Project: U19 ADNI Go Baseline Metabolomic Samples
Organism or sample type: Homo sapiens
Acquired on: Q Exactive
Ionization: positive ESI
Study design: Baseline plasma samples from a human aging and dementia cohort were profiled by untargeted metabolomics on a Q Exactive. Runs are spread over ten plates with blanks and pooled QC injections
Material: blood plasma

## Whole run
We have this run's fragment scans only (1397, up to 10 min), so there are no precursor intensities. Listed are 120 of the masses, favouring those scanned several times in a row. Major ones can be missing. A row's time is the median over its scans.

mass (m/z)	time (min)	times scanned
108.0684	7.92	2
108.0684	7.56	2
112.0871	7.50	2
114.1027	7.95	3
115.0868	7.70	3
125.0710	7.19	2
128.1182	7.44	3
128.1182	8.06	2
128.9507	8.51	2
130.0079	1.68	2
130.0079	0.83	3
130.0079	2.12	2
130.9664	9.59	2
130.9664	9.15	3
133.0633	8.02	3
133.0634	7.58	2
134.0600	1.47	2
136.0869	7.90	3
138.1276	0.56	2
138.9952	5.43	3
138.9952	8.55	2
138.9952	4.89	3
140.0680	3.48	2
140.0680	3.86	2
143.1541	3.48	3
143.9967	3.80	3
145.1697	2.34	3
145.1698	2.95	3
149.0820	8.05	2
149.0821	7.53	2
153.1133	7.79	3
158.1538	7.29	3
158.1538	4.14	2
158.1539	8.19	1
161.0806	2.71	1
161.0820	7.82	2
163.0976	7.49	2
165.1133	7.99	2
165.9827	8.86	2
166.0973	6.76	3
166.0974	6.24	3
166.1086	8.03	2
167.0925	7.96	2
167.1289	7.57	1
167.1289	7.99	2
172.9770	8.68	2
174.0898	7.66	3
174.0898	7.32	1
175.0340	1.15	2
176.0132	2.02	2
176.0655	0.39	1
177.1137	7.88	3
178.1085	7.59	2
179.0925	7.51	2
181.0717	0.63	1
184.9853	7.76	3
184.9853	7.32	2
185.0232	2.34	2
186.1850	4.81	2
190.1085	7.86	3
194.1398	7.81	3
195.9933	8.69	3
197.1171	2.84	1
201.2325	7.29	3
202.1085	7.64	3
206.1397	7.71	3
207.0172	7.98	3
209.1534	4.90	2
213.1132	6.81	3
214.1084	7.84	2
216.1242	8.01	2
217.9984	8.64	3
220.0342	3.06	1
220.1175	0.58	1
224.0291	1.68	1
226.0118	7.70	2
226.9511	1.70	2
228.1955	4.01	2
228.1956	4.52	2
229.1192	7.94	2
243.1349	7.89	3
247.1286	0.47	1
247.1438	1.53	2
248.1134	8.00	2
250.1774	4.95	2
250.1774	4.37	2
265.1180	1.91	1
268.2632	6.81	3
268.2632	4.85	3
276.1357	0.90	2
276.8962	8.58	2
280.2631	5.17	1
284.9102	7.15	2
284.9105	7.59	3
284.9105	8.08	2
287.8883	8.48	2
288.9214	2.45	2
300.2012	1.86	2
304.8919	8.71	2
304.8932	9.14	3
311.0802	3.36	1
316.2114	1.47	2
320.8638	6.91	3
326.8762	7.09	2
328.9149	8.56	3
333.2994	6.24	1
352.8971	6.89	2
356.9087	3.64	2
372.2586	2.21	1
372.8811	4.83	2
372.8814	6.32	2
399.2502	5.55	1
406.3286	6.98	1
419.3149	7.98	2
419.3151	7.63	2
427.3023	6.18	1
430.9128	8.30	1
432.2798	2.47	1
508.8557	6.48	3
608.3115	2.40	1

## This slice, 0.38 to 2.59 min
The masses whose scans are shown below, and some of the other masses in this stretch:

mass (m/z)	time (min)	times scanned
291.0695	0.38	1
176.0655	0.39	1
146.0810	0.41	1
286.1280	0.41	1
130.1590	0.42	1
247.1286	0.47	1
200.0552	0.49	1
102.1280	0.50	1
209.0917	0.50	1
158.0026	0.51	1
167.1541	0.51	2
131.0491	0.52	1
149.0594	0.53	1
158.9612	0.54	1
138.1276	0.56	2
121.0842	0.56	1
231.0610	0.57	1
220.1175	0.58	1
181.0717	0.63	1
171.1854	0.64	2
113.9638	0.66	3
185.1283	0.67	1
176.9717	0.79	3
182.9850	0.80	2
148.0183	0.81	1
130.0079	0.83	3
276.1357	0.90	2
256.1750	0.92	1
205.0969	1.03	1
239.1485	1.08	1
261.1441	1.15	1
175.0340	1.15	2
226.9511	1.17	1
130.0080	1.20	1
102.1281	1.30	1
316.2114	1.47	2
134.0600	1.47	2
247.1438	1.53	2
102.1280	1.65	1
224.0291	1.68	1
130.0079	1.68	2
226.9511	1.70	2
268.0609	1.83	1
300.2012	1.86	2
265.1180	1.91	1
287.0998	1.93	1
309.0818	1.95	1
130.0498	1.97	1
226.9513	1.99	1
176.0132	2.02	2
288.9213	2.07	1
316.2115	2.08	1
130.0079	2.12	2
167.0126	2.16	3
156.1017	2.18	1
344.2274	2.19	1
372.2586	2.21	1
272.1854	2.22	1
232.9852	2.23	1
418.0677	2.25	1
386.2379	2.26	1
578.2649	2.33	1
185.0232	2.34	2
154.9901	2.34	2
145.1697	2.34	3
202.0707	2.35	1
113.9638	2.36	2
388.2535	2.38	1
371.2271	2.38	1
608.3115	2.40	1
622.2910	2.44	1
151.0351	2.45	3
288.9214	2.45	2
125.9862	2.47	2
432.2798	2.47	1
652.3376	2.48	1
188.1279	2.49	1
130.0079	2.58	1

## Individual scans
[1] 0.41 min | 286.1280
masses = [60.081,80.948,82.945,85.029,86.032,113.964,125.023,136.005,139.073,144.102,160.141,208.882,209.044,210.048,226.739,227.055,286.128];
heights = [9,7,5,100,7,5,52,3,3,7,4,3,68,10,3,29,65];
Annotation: Ion formula C13H20NO6+; adduct and structure open.
Peaks: 286.128 C13H20NO6+ precursor; 227.055 C10H11O6+ loss of C3H9N; 209.044 C10H9O5+; 144.102 C7H14NO2+ loss of C6H6O4; 125.023 C6H5O3+ loss of C7H15NO3; 85.029 C4H5O2+; 60.081 C3H10N+

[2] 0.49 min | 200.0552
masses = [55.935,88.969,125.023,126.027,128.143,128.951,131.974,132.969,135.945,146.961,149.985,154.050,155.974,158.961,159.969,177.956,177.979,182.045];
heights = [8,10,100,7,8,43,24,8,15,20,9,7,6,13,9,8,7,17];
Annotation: Likely formula C8H9NO5 ([M+H]+, ion C8H10NO5+). Some main peaks are unassigned, so the spectrum may be mixed.

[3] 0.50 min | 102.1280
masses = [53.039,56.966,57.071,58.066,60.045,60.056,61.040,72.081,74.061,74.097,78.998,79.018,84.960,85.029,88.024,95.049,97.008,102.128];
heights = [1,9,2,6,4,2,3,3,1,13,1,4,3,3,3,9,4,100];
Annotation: [M+H]+ of C6H15N; best candidate, uncertain: Triethylamine, CCN(CC)CC.

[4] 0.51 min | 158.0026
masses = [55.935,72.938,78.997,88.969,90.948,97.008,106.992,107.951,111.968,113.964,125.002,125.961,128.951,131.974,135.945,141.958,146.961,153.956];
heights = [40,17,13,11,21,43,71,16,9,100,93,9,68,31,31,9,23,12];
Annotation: Likely inorganic or metal-containing ion.

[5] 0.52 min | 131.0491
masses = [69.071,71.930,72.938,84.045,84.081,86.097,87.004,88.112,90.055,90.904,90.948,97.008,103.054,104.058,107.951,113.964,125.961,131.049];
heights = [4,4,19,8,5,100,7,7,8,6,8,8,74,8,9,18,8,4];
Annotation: Precursor loses CO to 103.054. Small ions: 103.054 C8H7+, 84.081 C5H10N+. No formula scored well. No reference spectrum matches.

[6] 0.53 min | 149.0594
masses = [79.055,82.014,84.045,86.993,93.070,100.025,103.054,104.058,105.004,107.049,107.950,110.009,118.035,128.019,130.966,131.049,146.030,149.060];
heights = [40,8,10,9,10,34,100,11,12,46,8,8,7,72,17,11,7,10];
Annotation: Likely formula C9H8O2 ([M+H]+, ion C9H9O2+).
Peaks: 149.060 C9H9O2+ precursor; 131.049 C9H7O+ loss of H2O; 107.049 C7H7O+ loss of C2H2O; 103.054 C8H7+ loss of CH2O2; 93.070 C7H9+ loss of C2O2; 79.055 C6H7+ loss of C3H2O2
Chance of each structure: O=C(O)CC(O)c1ccccc1 as [M+H-H2O]+: 0.16; 3-Isochromanone, O=C1Cc2ccccc2CO1 as [M+H]+: 0.03; not listed: 0.81

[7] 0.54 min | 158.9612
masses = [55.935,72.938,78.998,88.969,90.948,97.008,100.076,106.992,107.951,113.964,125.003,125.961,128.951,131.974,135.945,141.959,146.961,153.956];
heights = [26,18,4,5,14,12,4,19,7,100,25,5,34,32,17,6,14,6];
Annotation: Likely inorganic or metal-containing ion.

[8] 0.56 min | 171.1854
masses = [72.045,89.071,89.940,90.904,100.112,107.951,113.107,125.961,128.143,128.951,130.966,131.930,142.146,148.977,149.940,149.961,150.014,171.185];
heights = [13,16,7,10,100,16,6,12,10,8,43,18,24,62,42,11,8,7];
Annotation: Likely formula C10H22N2 ([M+H]+, ion C10H23N2+). Some main peaks are unassigned, so the spectrum may be mixed.

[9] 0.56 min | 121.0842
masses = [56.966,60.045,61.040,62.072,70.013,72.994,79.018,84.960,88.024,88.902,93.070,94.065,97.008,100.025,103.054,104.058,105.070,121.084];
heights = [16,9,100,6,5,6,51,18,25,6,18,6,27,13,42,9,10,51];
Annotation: No formula scored well. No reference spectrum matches.

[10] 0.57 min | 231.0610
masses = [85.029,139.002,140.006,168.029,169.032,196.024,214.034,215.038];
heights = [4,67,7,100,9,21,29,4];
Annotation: Ion formula C8H11N2O6+; adduct and structure open. Another ion of the same compound would help confirm this.
Peaks: 214.034 C8H8NO6+ loss of NH3; 196.024 C8H6NO5+ loss of H2O + NH3; 168.029 C7H6NO4+ loss of CH5NO2; 85.029 C4H5O2+ loss of C4H6N2O4

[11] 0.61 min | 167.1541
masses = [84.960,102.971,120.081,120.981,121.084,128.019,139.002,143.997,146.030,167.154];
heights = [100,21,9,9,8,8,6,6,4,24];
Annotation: Ion formula probably C10H19N2+. The call may need more than this one scan. Some main peaks are unassigned, so the spectrum may be mixed.

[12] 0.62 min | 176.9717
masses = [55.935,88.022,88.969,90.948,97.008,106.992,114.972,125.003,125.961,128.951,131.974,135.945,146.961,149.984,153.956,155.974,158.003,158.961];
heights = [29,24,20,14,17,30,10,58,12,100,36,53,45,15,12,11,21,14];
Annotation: Likely inorganic or metal-containing ion.

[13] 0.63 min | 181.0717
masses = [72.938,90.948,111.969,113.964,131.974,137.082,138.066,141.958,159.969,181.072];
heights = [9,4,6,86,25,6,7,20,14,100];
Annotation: Ion formula C7H9N4O2+; adduct and structure open. Some main peaks are unassigned, so the spectrum may be mixed.

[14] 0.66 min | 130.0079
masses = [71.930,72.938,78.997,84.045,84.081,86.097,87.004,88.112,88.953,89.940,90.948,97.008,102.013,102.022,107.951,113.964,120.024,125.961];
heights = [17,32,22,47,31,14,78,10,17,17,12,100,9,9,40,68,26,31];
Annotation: No formula scored well. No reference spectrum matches.

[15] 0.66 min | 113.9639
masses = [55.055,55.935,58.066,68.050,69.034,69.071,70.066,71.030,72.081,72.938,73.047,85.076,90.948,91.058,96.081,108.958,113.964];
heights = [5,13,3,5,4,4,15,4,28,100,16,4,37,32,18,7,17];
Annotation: Reads as iron adduct ion (FeC2H4NO+).

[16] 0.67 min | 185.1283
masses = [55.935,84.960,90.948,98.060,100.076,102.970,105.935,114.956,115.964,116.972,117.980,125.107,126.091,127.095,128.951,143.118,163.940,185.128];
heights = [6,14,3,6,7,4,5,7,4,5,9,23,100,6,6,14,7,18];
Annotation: [M+H]+ of C9H16N2O2; best candidate, uncertain: N-[3-(2-oxopyrrolidin-1-yl)propyl]acetamide, CC(=O)NCCCN1CCCC1=O.
Peaks: 185.128 C9H17N2O2+ precursor; 143.118 C7H15N2O+ loss of C2H2O; 126.091 C7H12NO+ loss of C2H5NO; 125.107 C7H13N2+ loss of C2H4O2; 100.076 C5H10NO+ loss of C4H7NO; 98.060 C5H8NO+ loss of C4H9NO
Chance of each structure for C9H16N2O2 [M+H]+: N-[3-(2-oxopyrrolidin-1-yl)propyl]acetamide, CC(=O)NCCCN1CCCC1=O: 0.51; not listed: 0.49

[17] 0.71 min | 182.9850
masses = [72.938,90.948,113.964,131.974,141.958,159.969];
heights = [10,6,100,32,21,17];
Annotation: Likely inorganic or metal-containing ion.

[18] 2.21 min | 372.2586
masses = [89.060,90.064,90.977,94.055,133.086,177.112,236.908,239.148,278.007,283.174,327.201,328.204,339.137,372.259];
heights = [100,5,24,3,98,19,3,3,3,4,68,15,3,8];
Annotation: Likely formula C16H34O8 ([M+NH4]+, ion C16H38NO8+). Class: Organooxygen compounds.
Peaks: 372.259 C16H38NO8+ precursor; 327.201 C14H31O8+ loss of C2H7N; 177.112 C8H17O4+; 133.086 C6H13O3+; 89.060 C4H9O2+
Chance of each structure for C16H34O8 [M+NH4]+: CCOCCOCCOCCOCCOCCOCCOCCO: 0.20; not listed: 0.80

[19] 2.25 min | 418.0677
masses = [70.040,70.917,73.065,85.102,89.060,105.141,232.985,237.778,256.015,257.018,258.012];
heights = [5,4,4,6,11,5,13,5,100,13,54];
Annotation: Precursor loses C6H10O5 to 256.015. Small ions: 85.102 C6H13+. Ranked ion formulas (unconfirmed): C16H15F3N3O5S+, score 0.24. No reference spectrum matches.

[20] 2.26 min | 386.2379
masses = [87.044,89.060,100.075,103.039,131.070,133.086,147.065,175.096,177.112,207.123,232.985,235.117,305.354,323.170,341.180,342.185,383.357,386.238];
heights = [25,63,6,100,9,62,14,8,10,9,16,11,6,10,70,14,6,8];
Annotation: Likely formula C16H32O9 ([M+NH4]+, ion C16H36NO9+).
Peaks: 386.238 C16H36NO9+ precursor; 341.180 C14H29O9+ loss of C2H7N; 323.170 C14H27O8+; 207.123 C9H19O5+ loss of C7H17NO4; 177.112 C8H17O4+; 175.096 C8H15O4+; 147.065 C6H11O4+; 133.086 C6H13O3+; 131.070 C6H11O3+; 103.039 C4H7O3+; 89.060 C4H9O2+; 87.044 C4H7O2+
Chance of each structure for C16H32O9 [M+NH4]+: CCOC(=O)COCCOCCOCCOCCOCCOCCO: 0.14; not listed: 0.86

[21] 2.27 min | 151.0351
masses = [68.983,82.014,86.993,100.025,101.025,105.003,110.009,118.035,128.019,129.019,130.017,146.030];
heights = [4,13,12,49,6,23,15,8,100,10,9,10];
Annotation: Reads as magnesium adduct ion (MgC5H7N2O2+).

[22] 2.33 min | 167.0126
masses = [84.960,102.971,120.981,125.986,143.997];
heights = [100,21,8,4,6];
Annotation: Likely inorganic or metal-containing ion.

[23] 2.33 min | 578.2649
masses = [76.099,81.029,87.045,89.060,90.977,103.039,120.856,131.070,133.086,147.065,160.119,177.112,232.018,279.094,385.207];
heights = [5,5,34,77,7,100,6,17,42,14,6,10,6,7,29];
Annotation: Likely formula C22H40O16 ([M+NH4]+, ion C22H44NO16+). Class: Organooxygen compounds.
Peaks: 385.207 C16H33O10+ loss of C6H11NO6; 177.112 C8H17O4+; 147.065 C6H11O4+; 133.086 C6H13O3+; 131.070 C6H11O3+; 103.039 C4H7O3+; 89.060 C4H9O2+; 87.045 C4H7O2+
Chance of each structure for C22H40O16 [M+NH4]+: O=C(COCCOCCOCCOCCOCCOCCOCCO)OC1OC(C(=O)O)C(O)C(O)C1O (in silico): 0.14; not listed: 0.86

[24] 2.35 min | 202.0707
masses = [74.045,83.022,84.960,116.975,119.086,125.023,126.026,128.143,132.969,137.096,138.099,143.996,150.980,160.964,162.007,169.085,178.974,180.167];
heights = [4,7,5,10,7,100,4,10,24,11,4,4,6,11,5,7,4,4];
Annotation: Ion formula probably C8H12NO5+.
Peaks: 125.023 C6H5O3+ loss of C2H7NO2
Chance of each structure for C8H8O5 [M+NH4]+: 5-acetoxymethyl-2-furancarboxylic acid, CC(=O)OCc1ccc(C(=O)O)o1: 0.13; not listed: 0.87

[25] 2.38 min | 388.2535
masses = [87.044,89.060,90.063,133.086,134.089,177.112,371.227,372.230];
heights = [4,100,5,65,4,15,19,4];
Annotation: Best structure, with high confidence: Octaethylene glycol, OCCOCCOCCOCCOCCOCCOCCOCCO (C16H34O9, [M+NH4]+). Class: Organooxygen compounds.
Peaks: 371.227 C16H35O9+ loss of NH3; 177.112 C8H17O4+ from *CCOCCOCCOCCO; 133.086 C6H13O3+ from *CCOCCOCCO; 89.060 C4H9O2+ from *CCOCCO
Chance of each structure for C16H34O9 [M+NH4]+: Octaethylene glycol, OCCOCCOCCOCCOCCOCCOCCOCCO: 0.90; not listed: 0.10

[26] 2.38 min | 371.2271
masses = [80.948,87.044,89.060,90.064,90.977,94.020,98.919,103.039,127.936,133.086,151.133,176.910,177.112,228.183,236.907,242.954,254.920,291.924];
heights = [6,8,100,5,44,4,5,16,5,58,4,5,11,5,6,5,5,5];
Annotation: Elutes with scan 25, and together they fit one molecule, C16H34O9, as [M+NH4]+ there and [M+H]+ here. [M+H]+ of C16H34O9; best candidate, uncertain: Octaethylene glycol, OCCOCCOCCOCCOCCOCCOCCOCCO. Another ion of the same compound would help confirm this.
Peaks: 177.112 C8H17O4+ loss of C8H18O5; 133.086 C6H13O3+; 103.039 C4H7O3+; 89.060 C4H9O2+; 87.044 C4H7O2+

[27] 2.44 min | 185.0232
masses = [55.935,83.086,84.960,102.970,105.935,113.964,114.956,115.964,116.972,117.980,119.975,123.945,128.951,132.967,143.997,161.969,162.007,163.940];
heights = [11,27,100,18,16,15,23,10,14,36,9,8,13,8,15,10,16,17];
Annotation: Likely inorganic or metal-containing ion.

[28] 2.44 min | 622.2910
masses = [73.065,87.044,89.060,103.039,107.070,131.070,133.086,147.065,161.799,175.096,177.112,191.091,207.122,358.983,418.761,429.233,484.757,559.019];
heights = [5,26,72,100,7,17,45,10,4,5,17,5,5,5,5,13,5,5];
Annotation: Likely formula C24H44O17 ([M+NH4]+, ion C24H48NO17+). Class: Organooxygen compounds.
Peaks: 429.233 C18H37O11+ loss of C6H11NO6; 207.122 C9H19O5+; 191.091 C8H15O5+; 177.112 C8H17O4+; 175.096 C8H15O4+; 147.065 C6H11O4+; 133.086 C6H13O3+; 131.070 C6H11O3+; 107.070 C4H11O3+; 103.039 C4H7O3+; 89.060 C4H9O2+; 87.044 C4H7O2+; 73.065 C4H9O+
Chance of each structure for C24H44O17 [M+NH4]+: O=C(COCCOCCOCCOCCOCCOCCOCCOCCO)OC1OC(C(=O)O)C(O)C(O)C1O (in silico): 0.14; not listed: 0.86

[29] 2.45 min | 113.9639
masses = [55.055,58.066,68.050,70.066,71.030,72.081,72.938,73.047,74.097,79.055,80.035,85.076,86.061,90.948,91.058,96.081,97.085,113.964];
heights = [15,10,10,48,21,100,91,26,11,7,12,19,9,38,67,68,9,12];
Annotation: Reads as iron adduct ion (FeC2H4NO+). A better scan would help confirm this.

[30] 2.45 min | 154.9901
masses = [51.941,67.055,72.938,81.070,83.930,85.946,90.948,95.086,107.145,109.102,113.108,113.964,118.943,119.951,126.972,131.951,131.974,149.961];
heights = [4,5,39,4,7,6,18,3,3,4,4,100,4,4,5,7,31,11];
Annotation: Likely inorganic or metal-containing ion.

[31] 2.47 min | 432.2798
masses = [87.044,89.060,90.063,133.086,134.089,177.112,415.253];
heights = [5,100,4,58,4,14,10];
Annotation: [M+NH4]+ of C18H38O10, probably Nonaethylene glycol, OCCOCCOCCOCCOCCOCCOCCOCCOCCO. Class: Organooxygen compounds.
Peaks: 415.253 C18H39O10+ loss of NH3; 177.112 C8H17O4+ from *CCOCCOCCOCCO; 133.086 C6H13O3+ from *CCOCCOCCO; 89.060 C4H9O2+ from *CCOCCO; 87.044 C4H7O2+
Chance of each structure for C18H38O10 [M+NH4]+: Nonaethylene glycol, OCCOCCOCCOCCOCCOCCOCCOCCOCCO: 0.88; not listed: 0.12

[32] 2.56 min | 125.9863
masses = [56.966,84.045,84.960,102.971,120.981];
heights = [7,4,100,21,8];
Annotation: Reads as calcium adduct ion (CaC3H4NO2+).

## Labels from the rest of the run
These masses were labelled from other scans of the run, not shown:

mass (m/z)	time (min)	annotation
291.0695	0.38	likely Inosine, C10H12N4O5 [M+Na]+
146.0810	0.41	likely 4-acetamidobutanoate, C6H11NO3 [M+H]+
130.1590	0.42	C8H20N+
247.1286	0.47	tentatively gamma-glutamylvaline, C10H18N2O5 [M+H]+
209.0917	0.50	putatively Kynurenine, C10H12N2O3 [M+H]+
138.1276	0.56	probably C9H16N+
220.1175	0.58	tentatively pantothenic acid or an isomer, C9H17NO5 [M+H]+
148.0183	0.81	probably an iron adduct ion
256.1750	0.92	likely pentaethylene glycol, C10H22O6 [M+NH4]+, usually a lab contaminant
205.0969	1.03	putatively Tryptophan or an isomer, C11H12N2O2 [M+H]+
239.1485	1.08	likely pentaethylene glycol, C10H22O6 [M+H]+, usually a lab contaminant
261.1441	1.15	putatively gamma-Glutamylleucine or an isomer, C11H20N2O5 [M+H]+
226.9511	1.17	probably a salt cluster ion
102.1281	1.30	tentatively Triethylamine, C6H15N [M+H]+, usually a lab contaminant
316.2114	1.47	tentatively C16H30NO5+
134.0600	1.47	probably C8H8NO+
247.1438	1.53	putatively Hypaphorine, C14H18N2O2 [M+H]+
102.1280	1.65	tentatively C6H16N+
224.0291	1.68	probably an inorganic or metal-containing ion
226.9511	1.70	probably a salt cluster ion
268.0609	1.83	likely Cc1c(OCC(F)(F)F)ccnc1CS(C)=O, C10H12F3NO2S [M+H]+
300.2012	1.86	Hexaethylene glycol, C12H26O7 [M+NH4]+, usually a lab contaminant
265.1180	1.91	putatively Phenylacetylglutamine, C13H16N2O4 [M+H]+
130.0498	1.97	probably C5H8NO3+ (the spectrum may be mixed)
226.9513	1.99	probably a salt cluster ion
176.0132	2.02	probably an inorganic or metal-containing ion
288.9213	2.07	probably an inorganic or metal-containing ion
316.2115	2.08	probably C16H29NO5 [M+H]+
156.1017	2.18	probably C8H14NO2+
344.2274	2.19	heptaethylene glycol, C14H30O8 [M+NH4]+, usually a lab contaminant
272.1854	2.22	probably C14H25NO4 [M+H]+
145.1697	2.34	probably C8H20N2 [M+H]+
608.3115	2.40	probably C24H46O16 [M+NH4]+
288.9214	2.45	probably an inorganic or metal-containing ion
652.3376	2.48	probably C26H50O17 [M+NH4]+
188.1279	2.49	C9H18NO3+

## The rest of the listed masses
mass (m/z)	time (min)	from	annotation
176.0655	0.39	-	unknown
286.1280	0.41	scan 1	C13H20NO6+
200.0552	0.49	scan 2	probably C8H9NO5 [M+H]+ (the spectrum may be mixed)
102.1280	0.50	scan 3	tentatively Triethylamine, C6H15N [M+H]+, usually a lab contaminant
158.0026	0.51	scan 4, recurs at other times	probably an inorganic or metal-containing ion (perhaps background, or a peak's tail)
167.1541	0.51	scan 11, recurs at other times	tentatively C10H19N2+ (the spectrum may be mixed) (perhaps background, or a peak's tail)
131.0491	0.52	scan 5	unknown
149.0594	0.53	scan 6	probably C9H8O2 [M+H]+
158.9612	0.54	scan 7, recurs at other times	probably an inorganic or metal-containing ion (perhaps background, or a peak's tail)
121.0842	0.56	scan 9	unknown
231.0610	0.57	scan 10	probably C8H11N2O6+
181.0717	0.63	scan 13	probably C7H9N4O2+ (the spectrum may be mixed)
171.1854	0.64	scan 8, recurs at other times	probably C10H22N2 [M+H]+ (the spectrum may be mixed) (perhaps background, or a peak's tail)
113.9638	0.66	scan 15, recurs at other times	probably an iron adduct ion (perhaps background, or a peak's tail)
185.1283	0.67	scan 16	tentatively N-[3-(2-oxopyrrolidin-1-yl)propyl]acetamide, C9H16N2O2 [M+H]+
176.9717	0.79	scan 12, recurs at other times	probably an inorganic or metal-containing ion (perhaps background, or a peak's tail)
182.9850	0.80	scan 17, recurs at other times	probably an inorganic or metal-containing ion (perhaps background, or a peak's tail)
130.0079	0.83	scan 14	unknown
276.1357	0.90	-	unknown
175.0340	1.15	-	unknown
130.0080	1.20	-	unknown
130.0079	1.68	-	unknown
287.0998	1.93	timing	probably [M+Na]+ of the molecule that gives 265.1180 (putatively Phenylacetylglutamine)
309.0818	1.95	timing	probably [M+2Na-H]+ of the molecule that gives 265.1180 (putatively Phenylacetylglutamine)
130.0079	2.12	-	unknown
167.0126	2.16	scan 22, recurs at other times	probably an inorganic or metal-containing ion (perhaps background, or a peak's tail)
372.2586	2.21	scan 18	probably C16H34O8 [M+NH4]+
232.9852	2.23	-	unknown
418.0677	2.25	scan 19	unknown
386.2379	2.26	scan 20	probably C16H32O9 [M+NH4]+
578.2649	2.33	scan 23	probably C22H40O16 [M+NH4]+
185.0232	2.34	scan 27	probably an inorganic or metal-containing ion
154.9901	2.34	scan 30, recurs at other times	probably an inorganic or metal-containing ion (perhaps background, or a peak's tail)
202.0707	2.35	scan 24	tentatively C8H12NO5+
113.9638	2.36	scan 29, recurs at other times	probably an iron adduct ion (perhaps background, or a peak's tail)
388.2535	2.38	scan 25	Octaethylene glycol, C16H34O9 [M+NH4]+, usually a lab contaminant
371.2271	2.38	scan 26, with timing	probably [M+H]+ of the molecule that gives 388.2535 (Octaethylene glycol), usually a lab contaminant
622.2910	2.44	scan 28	probably C24H44O17 [M+NH4]+
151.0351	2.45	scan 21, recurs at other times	probably a magnesium adduct ion (perhaps background, or a peak's tail)
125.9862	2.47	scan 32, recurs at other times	probably a calcium adduct ion (perhaps background, or a peak's tail)
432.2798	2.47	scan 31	likely Nonaethylene glycol, C18H38O10 [M+NH4]+, usually a lab contaminant
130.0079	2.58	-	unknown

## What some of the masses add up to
- At 1.91 min, 3 masses probably come from one molecule, putatively Phenylacetylglutamine (C13H16N2O4): 265.1180 [M+H]+, 287.0998 [M+Na]+ and 309.0818 [M+2Na-H]+.
- At 2.38 min, 2 masses probably come from one molecule, Octaethylene glycol (C16H34O9), usually a lab contaminant: 388.2535 [M+NH4]+ and 371.2271 [M+H]+.